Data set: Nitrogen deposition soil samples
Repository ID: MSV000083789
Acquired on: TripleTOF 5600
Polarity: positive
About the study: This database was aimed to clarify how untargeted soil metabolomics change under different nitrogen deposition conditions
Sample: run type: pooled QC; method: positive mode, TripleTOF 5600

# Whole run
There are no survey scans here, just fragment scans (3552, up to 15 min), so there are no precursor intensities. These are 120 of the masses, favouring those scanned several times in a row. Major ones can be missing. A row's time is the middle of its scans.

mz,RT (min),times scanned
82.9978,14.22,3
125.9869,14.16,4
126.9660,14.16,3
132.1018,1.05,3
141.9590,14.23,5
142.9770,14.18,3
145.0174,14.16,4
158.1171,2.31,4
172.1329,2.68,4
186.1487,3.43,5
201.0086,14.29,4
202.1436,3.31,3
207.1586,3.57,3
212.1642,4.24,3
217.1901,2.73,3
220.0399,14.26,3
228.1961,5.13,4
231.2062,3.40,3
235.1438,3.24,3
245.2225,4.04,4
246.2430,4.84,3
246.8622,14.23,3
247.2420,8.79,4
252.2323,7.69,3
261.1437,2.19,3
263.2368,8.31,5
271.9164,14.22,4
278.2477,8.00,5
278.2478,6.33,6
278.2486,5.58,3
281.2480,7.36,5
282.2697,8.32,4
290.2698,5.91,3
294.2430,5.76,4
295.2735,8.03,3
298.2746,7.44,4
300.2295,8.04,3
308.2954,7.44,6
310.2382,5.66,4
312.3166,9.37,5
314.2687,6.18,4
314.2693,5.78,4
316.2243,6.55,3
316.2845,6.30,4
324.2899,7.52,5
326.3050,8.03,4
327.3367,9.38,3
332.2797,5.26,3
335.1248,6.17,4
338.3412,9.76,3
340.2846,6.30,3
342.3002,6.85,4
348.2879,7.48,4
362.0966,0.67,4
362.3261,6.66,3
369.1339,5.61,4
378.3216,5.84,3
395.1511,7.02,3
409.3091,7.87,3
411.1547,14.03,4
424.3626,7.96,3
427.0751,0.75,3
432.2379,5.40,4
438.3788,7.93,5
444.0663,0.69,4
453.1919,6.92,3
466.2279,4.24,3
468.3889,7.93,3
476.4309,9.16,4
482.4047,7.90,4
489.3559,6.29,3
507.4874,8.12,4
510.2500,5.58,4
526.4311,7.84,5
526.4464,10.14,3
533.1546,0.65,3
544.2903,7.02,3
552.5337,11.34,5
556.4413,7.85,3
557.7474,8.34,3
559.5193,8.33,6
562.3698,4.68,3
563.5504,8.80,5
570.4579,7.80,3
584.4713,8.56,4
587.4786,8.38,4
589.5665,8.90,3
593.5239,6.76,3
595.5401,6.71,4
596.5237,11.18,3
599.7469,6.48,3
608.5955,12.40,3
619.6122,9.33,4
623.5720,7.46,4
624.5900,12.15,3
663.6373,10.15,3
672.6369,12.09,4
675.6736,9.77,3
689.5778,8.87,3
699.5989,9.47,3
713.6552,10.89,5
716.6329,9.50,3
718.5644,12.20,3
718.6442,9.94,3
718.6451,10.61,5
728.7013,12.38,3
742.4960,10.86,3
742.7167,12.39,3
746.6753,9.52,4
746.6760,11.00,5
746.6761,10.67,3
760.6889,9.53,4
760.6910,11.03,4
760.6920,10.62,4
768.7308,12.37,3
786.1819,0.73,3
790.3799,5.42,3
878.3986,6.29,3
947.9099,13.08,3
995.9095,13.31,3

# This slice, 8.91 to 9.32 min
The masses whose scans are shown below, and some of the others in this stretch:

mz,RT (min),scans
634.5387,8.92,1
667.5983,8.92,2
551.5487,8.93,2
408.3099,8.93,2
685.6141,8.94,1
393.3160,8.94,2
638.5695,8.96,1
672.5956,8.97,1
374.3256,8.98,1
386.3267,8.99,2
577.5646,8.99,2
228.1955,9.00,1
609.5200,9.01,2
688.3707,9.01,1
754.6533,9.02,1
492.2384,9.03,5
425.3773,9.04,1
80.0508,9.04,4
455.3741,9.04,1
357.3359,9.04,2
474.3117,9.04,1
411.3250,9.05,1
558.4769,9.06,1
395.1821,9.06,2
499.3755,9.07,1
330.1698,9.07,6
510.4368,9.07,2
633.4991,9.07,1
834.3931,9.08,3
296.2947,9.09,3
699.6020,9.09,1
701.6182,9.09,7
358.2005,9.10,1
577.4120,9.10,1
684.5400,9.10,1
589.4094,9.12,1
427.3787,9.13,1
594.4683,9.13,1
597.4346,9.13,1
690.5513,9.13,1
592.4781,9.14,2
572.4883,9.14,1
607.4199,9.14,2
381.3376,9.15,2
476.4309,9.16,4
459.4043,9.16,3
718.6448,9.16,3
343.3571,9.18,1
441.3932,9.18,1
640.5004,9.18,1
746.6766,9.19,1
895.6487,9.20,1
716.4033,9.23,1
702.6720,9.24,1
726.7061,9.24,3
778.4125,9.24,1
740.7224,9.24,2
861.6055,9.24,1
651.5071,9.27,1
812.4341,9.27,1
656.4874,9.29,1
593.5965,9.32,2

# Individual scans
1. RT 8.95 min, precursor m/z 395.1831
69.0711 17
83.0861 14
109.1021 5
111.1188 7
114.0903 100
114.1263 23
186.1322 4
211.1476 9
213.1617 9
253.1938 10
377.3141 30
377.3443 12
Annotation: Low-mass fragments fit 114.1263 C7H16N+, 83.0861 C6H11+, 69.0711 C5H9+.

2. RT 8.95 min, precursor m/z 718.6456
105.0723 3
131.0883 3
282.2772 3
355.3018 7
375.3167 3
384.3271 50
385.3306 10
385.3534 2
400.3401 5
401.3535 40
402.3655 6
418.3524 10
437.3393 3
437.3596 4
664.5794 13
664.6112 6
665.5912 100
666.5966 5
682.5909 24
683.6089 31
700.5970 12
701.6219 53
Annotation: Best ion formula, uncertain: C44H84N3O4+.
Peak formulas, by exact mass:
- 355.3018 = C25H39O+
- 384.3271 = C26H42NO+
- 400.3401 = C23H46NO4+
- 401.3535 = C26H45N2O+
- 437.3596 = C27H49O4+
- 664.6112 = C44H78N3O+ (3 H2O lost)
- 683.6089 = C44H79N2O3+ (H2O + NH3 lost)
- 701.6219 = C44H81N2O4+ (NH3 lost)

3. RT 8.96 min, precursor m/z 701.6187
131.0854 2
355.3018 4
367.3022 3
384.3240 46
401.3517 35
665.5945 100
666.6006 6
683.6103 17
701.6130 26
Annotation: Tentatively CCCCCCC(O)CCCCCCCCCCC(=O)NCc1cccc(CNC(=O)CCCCCCCCCCC(O)CCCCCC)c1 or a related isomer (C44H80N2O4, [M+H]+). Likely class: Fatty Acyls.
Peak formulas, by exact mass:
- 355.3018 = C25H39O+
- 401.3517 = C26H45N2O+
- 665.5945 = C44H77N2O2+ (2 H2O lost)
- 683.6103 = C44H79N2O3+ (H2O lost)
- 701.6130 = C44H81N2O4+ precursor

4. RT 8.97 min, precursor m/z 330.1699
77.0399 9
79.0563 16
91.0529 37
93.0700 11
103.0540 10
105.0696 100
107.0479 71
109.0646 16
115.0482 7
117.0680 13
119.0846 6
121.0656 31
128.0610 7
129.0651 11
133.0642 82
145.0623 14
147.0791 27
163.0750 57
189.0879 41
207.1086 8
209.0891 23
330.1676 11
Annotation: Tentatively c1cc(OCC2CO2)ccc1Cc1ccc(OCC2CO2)cc1 or a related isomer (C19H20O4, [M+NH4]+). Likely class: Benzene and substituted derivatives.
Peak formulas, by exact mass:
- 77.0399 = C6H5+
- 91.0529 = C7H7+
- 93.0700 = C7H9+
- 103.0540 = C8H7+
- 105.0696 = C8H9+
- 107.0479 = C7H7O+
- 109.0646 = C7H9O+
- 119.0846 = C9H11+
- 121.0656 = C8H9O+
- 133.0642 = C9H9O+ (C10H15NO3 lost)
- 147.0791 = C10H11O+ (C9H13NO3 lost)
- 163.0750 = C10H11O2+ (C9H13NO2 lost)
- 330.1676 = C19H24NO4+ precursor
Chance of each structure for C19H20O4 [M+NH4]+:
- 30% c1cc(OCC2CO2)ccc1Cc1ccc(OCC2CO2)cc1
- 12% c1ccc(OCC2CO2)c(Cc2ccccc2OCC2CO2)c1
- 7% c1ccc(OCC2CO2)c(Cc2ccc(OCC3CO3)cc2)c1
- 51% none of these

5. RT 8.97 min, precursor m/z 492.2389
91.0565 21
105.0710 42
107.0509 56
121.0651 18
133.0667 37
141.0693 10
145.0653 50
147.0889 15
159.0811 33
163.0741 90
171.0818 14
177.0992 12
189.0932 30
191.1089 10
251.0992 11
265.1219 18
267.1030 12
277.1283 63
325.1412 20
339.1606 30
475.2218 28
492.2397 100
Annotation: Best ion formula, uncertain: C29H34NO6+.
Peak formulas, by exact mass:
- 105.0710 = C8H9+
- 121.0651 = C8H9O+
- 141.0693 = C11H9+
- 145.0653 = C10H9O+
- 159.0811 = C11H11O+
- 163.0741 = C10H11O2+
- 171.0818 = C12H11O+
- 265.1219 = C18H17O2+
- 267.1030 = C17H15O3+
- 325.1412 = C20H21O4+ (C9H13NO2 lost)
- 339.1606 = C21H23O4+ (C8H11NO2 lost)
- 492.2397 = C29H34NO6+ precursor
Chance of each structure for C29H30O6 [M+NH4]+:
- 15% c1cc(OCC2CO2)ccc1Cc1cc(Cc2ccc(OCC3CO3)cc2)cc(OCC2CO2)c1
- 3% CC(c1ccc(OCC2CO2)cc1)(c1ccc(OCC2CO2)cc1)c1ccc(OCC2CO2)cc1
- 82% none of these

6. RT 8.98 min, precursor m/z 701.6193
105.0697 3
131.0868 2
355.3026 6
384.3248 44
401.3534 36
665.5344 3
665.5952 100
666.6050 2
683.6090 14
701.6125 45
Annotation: Tentatively CCCCCCC(O)CCCCCCCCCCC(=O)NCc1cccc(CNC(=O)CCCCCCCCCCC(O)CCCCCC)c1 or a related isomer (C44H80N2O4, [M+H]+). Likely class: Fatty Acyls.
Peak formulas, by exact mass:
- 355.3026 = C25H39O+
- 384.3248 = C26H42NO+
- 401.3534 = C26H45N2O+
- 665.5952 = C44H77N2O2+ (2 H2O lost)
- 683.6090 = C44H79N2O3+ (H2O lost)
- 701.6125 = C44H81N2O4+ precursor

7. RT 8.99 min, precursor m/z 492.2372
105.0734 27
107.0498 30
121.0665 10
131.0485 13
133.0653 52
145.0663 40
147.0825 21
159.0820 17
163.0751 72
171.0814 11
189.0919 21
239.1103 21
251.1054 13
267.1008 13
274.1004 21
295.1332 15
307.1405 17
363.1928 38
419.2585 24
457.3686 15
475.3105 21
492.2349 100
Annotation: Best ion formula, uncertain: C29H34NO6+.
Peak formulas, by exact mass:
- 107.0498 = C7H7O+
- 131.0485 = C9H7O+
- 133.0653 = C9H9O+
- 145.0663 = C10H9O+
- 159.0820 = C11H11O+
- 163.0751 = C10H11O2+
- 171.0814 = C12H11O+
- 189.0919 = C12H13O2+
- 251.1054 = C17H15O2+
- 267.1008 = C17H15O3+
- 295.1332 = C19H19O3+ (C10H15NO3 lost)
- 363.1928 = C24H27O3+ (C5H7NO3 lost)
- 492.2349 = C29H34NO6+ precursor

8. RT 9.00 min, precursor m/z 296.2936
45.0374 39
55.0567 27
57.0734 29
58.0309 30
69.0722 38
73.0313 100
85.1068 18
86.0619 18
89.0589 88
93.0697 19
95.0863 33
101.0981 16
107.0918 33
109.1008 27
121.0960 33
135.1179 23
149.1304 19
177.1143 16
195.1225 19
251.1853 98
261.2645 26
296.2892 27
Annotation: Best ion formula, uncertain: C19H38NO+. Much of the strong signal is not assigned to this ion.

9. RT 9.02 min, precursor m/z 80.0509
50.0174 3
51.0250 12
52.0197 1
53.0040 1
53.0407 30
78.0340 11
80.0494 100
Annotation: Composition C5H6N+; not identified further.

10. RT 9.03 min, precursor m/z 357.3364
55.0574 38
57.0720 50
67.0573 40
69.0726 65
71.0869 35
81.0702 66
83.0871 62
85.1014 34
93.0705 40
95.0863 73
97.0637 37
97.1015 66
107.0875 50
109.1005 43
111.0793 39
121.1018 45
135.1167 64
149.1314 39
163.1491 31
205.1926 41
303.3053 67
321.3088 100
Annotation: C22H45O3+; most likely C22H44O3 as [M+H]+. No structure assigned.
Peak formulas, by exact mass:
- 71.0869 = C5H11+
- 81.0702 = C6H9+
- 83.0871 = C6H11+
- 85.1014 = C6H13+
- 93.0705 = C7H9+
- 95.0863 = C7H11+
- 97.0637 = C6H9O+
- 97.1015 = C7H13+
- 109.1005 = C8H13+
- 111.0793 = C7H11O+
- 121.1018 = C9H13+
- 135.1167 = C10H15+
- 149.1314 = C11H17+
- 163.1491 = C12H19+
- 303.3053 = C22H39+ (3 H2O lost)
Chance of each structure for C22H44O3 [M+H]+:
- 24% 22-hydroxydocosanoate, O=C(O)CCCCCCCCCCCCCCCCCCCCCO
- 76% none of these

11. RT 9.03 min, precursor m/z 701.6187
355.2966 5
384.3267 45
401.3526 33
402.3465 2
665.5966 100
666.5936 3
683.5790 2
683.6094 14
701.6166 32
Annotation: Tentatively CCCCCCC(O)CCCCCCCCCCC(=O)NCc1cccc(CNC(=O)CCCCCCCCCCC(O)CCCCCC)c1 or a related isomer (C44H80N2O4, [M+H]+). Likely class: Fatty Acyls.
Peak formulas, by exact mass:
- 384.3267 = C26H42NO+
- 401.3526 = C26H45N2O+
- 665.5966 = C44H77N2O2+ (2 H2O lost)
- 683.6094 = C44H79N2O3+ (H2O lost)
- 701.6166 = C44H81N2O4+ precursor

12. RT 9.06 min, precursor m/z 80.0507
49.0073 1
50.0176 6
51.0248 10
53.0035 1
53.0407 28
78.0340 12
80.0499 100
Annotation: Losses from the precursor: HCN to 53.0407. Low-mass fragments fit 78.0340 C5H4N+.

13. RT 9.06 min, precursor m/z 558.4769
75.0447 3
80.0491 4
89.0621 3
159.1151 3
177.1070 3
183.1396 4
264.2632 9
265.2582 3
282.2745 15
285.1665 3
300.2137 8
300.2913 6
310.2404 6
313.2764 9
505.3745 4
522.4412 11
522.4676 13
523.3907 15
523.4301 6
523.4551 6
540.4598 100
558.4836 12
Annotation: Tentatively the lipid Cer 32:1;O5 (C32H63NO6, [M+H]+). This scan alone may not settle the call.
Peak formulas, by exact mass:
- 183.1396 = C11H19O2+
- 300.2913 = C18H38NO2+
- 313.2764 = C19H37O3+
- 540.4598 = C32H62NO5+ (H2O lost)

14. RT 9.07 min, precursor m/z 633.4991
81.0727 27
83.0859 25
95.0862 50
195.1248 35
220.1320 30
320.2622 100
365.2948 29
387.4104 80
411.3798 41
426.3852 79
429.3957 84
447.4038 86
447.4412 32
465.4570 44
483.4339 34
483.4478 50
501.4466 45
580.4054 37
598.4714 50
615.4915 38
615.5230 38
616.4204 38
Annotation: Candidate ion formulas, none certain: C34H70N2O6P+, score 0.27. Losses from the precursor: H2O to 615.4915. Low-mass fragments fit 95.0862 C7H11+, 83.0859 C6H11+.

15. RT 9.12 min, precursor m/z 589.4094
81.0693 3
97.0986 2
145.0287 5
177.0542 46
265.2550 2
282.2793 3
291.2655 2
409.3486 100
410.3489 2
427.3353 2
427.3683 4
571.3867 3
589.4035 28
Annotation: Composition C35H57O7+; not identified further. This ion alone may not settle the call.
Peak formulas, by exact mass:
- 145.0287 = C9H5O2+
- 177.0542 = C10H9O3+
- 409.3486 = C29H45O+ (C6H12O6 lost)
- 589.4035 = C35H57O7+ precursor

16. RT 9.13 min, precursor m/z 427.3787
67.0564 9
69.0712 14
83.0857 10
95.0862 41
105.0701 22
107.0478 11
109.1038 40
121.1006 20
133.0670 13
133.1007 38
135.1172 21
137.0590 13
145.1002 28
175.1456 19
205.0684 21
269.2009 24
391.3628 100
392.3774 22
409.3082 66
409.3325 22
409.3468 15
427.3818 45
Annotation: Best ion formula, uncertain: C26H51O4+. This scan alone may not settle the call.

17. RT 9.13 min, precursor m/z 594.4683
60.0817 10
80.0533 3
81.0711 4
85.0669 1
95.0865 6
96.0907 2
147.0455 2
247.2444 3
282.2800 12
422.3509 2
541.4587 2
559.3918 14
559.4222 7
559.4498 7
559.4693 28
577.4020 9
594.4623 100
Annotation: Low-mass fragments fit 95.0865 C7H11+, 81.0711 C6H9+, 60.0817 C3H10N+.

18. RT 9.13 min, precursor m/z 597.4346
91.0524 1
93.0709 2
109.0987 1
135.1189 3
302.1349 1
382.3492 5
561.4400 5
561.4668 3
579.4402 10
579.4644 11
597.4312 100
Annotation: Composition C32H62NaO8+; not identified further. This ion alone may not settle the call.

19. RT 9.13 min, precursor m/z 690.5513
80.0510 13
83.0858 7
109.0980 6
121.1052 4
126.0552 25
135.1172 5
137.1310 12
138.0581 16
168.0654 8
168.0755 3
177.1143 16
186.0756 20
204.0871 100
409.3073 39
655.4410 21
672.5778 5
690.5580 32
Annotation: Best ion formula, uncertain: C38H76NO9+. This ion alone may not settle the call.
Peak formulas, by exact mass:
- 80.0510 = C5H6N+
- 83.0858 = C6H11+
- 126.0552 = C6H8NO2+
- 135.1172 = C10H15+
- 168.0654 = C8H10NO3+
- 186.0756 = C8H12NO4+
- 204.0871 = C8H14NO5+
- 690.5580 = C38H76NO9+ precursor

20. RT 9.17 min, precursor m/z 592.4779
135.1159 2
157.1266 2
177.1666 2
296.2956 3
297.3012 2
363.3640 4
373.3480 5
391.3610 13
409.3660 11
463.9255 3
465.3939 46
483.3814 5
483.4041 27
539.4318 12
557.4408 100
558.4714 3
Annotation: Tentatively bis[(2S)-2,3-dihydroxypropyl] hexacosanedioate, O=C(CCCCCCCCCCCCCCCCCCCCCCCCC(=O)OCC(O)CO)OCC(O)CO or a related isomer (C32H62O8, [M+NH4]+). Likely class: Glycerolipids.
Peak formulas, by exact mass:
- 465.3939 = C29H53O4+
- 483.4041 = C29H55O5+
- 539.4318 = C32H59O6+ (2 H2O + NH3 lost)
- 557.4408 = C32H61O7+ (H2O + NH3 lost)

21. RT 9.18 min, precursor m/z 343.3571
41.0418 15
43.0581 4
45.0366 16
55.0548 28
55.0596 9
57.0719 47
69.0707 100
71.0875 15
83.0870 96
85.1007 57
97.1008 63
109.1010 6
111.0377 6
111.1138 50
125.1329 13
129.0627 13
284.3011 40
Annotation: C22H47O2+; most likely C22H46O2 as [M+H]+. No structure assigned.
Peak formulas, by exact mass:
- 55.0548 = C4H7+
- 69.0707 = C5H9+
- 83.0870 = C6H11+
- 85.1007 = C6H13+
- 97.1008 = C7H13+
- 109.1010 = C8H13+
- 125.1329 = C9H17+
Chance of each structure for C22H46O2 [M+H]+:
- 6% 1,22-Docosanediol, OCCCCCCCCCCCCCCCCCCCCCCO
- 5% docosane-1,13-diol, CCCCCCCCCC(O)CCCCCCCCCCCCO
- 3% CC(O)CCCCCCCCCCCCCCCCCCCCO (in silico)
- 3% CCCCCCCCCCC(O)CCCCCCCCCCCO (in silico)
- 83% none of these

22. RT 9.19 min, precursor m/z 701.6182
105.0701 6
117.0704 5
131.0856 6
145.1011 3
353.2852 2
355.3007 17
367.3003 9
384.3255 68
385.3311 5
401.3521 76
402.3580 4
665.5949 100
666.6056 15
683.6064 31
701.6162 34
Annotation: Tentatively CCCCCCC(O)CCCCCCCCCCC(=O)NCc1cccc(CNC(=O)CCCCCCCCCCC(O)CCCCCC)c1 or a related isomer (C44H80N2O4, [M+H]+).
Peak formulas, by exact mass:
- 105.0701 = C8H9+
- 117.0704 = C9H9+
- 131.0856 = C10H11+
- 355.3007 = C25H39O+
- 367.3003 = C26H39O+
- 384.3255 = C26H42NO+
- 401.3521 = C26H45N2O+
- 665.5949 = C44H77N2O2+ (2 H2O lost)
- 683.6064 = C44H79N2O3+ (H2O lost)
- 701.6162 = C44H81N2O4+ precursor

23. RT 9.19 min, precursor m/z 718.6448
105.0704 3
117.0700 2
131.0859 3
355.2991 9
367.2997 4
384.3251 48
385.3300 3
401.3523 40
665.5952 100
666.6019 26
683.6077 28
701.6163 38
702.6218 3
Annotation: C44H84N3O4+; most likely C44H80N2O4 as [M+NH4]+. No structure assigned.
Peak formulas, by exact mass:
- 367.2997 = C26H39O+
- 401.3523 = C26H45N2O+
- 665.5952 = C44H77N2O2+ (2 H2O + NH3 lost)
- 683.6077 = C44H79N2O3+ (H2O + NH3 lost)
- 701.6163 = C44H81N2O4+ (NH3 lost)

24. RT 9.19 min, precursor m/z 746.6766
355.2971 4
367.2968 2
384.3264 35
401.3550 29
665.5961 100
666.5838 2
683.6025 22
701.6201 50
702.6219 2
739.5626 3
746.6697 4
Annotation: Candidate ion formulas, none certain: C44H93NO5P+, score 0.13. Losses from the precursor: C2H7N to 701.6201.

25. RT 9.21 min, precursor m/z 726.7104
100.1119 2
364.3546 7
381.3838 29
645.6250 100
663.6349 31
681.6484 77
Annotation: Candidate ion formulas, none certain: C49H92NO2+, score 0.73. Under C49H92NO2+: fragment formulas: 681.6484 C47H85O2+, 364.3546 C24H46NO+. Losses from the precursor: C2H7N to 681.6484.

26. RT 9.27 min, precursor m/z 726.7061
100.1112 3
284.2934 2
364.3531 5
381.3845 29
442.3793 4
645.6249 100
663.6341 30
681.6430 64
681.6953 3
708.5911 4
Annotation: Candidate ion formulas, none certain: C49H92NO2+, score 0.19.

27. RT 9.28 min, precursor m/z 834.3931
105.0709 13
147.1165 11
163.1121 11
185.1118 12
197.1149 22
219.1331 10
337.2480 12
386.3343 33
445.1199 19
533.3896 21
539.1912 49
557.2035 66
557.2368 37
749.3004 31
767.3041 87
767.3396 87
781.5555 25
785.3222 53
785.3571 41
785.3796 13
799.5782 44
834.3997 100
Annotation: Low-mass fragments fit 105.0709 C8H9+.

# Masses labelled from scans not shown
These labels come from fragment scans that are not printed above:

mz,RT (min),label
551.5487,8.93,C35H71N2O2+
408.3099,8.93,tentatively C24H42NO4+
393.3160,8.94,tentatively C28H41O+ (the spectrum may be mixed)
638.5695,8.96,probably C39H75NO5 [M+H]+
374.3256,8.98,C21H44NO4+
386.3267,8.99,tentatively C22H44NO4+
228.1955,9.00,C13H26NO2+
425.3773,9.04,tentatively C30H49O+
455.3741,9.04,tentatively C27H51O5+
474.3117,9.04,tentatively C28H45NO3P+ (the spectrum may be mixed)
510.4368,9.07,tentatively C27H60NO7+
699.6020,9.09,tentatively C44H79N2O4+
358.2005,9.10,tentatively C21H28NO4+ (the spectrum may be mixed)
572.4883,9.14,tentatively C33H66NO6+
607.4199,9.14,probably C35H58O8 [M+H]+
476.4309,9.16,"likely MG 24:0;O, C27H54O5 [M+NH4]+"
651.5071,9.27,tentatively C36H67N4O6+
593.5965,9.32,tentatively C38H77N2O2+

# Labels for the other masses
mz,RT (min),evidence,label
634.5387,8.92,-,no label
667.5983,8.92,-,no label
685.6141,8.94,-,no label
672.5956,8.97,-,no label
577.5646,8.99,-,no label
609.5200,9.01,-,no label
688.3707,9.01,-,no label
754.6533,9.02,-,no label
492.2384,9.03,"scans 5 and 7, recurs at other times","tentatively C29H34NO6+ (perhaps background, or a peak's tail)"
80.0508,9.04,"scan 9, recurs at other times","probably C5H6N+ (perhaps background, or a peak's tail)"
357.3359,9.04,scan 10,probably C22H44O3 [M+H]+
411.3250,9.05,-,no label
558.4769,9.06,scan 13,"tentatively Cer 32:1;O5, C32H63NO6 [M+H]+"
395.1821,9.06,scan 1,no label
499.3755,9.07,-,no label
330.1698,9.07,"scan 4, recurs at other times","tentatively c1cc(OCC2CO2)ccc1Cc1ccc(OCC2CO2)cc1 or an isomer, C19H20O4 [M+NH4]+, usually a lab contaminant (perhaps background, or a peak's tail)"
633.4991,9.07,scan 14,no label
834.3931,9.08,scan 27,no label
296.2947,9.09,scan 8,tentatively C19H38NO+ (the spectrum may be mixed)
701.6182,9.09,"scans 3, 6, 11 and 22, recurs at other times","tentatively CCCCCCC(O)CCCCCCCCCCC(=O)NCc1cccc(CNC(=O)CCCCCCCCCCC(O)CCCCCC)c1 or an isomer, C44H80N2O4 [M+H]+, usually a lab contaminant (perhaps background, or a peak's tail)"
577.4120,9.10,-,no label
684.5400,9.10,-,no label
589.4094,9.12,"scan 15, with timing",probably [M+H-H2O]+ of the molecule that gives 607.4199 (C35H58O8)
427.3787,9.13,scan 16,tentatively C26H51O4+
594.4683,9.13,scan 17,no label
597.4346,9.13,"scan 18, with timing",probably [M+Na]+ of the molecule that gives 592.4781 (C32H62O8)
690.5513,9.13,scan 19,tentatively C38H76NO9+
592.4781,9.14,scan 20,"tentatively bis[(2S)-2,3-dihydroxypropyl] hexacosanedioate or an isomer, C32H62O8 [M+NH4]+"
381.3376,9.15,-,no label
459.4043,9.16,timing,probably [M+H]+ of the molecule that gives 476.4309 (likely MG 24:0;O)
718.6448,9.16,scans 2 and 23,probably C44H80N2O4 [M+NH4]+
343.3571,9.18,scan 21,probably C22H46O2 [M+H]+
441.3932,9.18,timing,probably [M+H-H2O]+ of the molecule that gives 476.4309 (likely MG 24:0;O)
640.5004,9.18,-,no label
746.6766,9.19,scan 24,no label
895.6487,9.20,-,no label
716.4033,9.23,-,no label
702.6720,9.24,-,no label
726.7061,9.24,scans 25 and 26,no label
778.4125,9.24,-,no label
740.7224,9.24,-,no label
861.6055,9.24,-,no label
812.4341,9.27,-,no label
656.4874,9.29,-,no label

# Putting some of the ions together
- At 9.14 min, 2 masses probably come from one molecule, tentatively bis[(2S)-2,3-dihydroxypropyl] hexacosanedioate or an isomer (C32H62O8): 592.4781 [M+NH4]+ and 597.4346 [M+Na]+.
- At 9.14 min, 2 masses probably come from one molecule, C35H58O8: 607.4199 [M+H]+ and 589.4094 [M+H-H2O]+.
- At 9.16 min, 3 masses probably come from one molecule, likely MG 24:0;O (C27H54O5): 476.4309 [M+NH4]+, 459.4043 [M+H]+ and 441.3932 [M+H-H2O]+.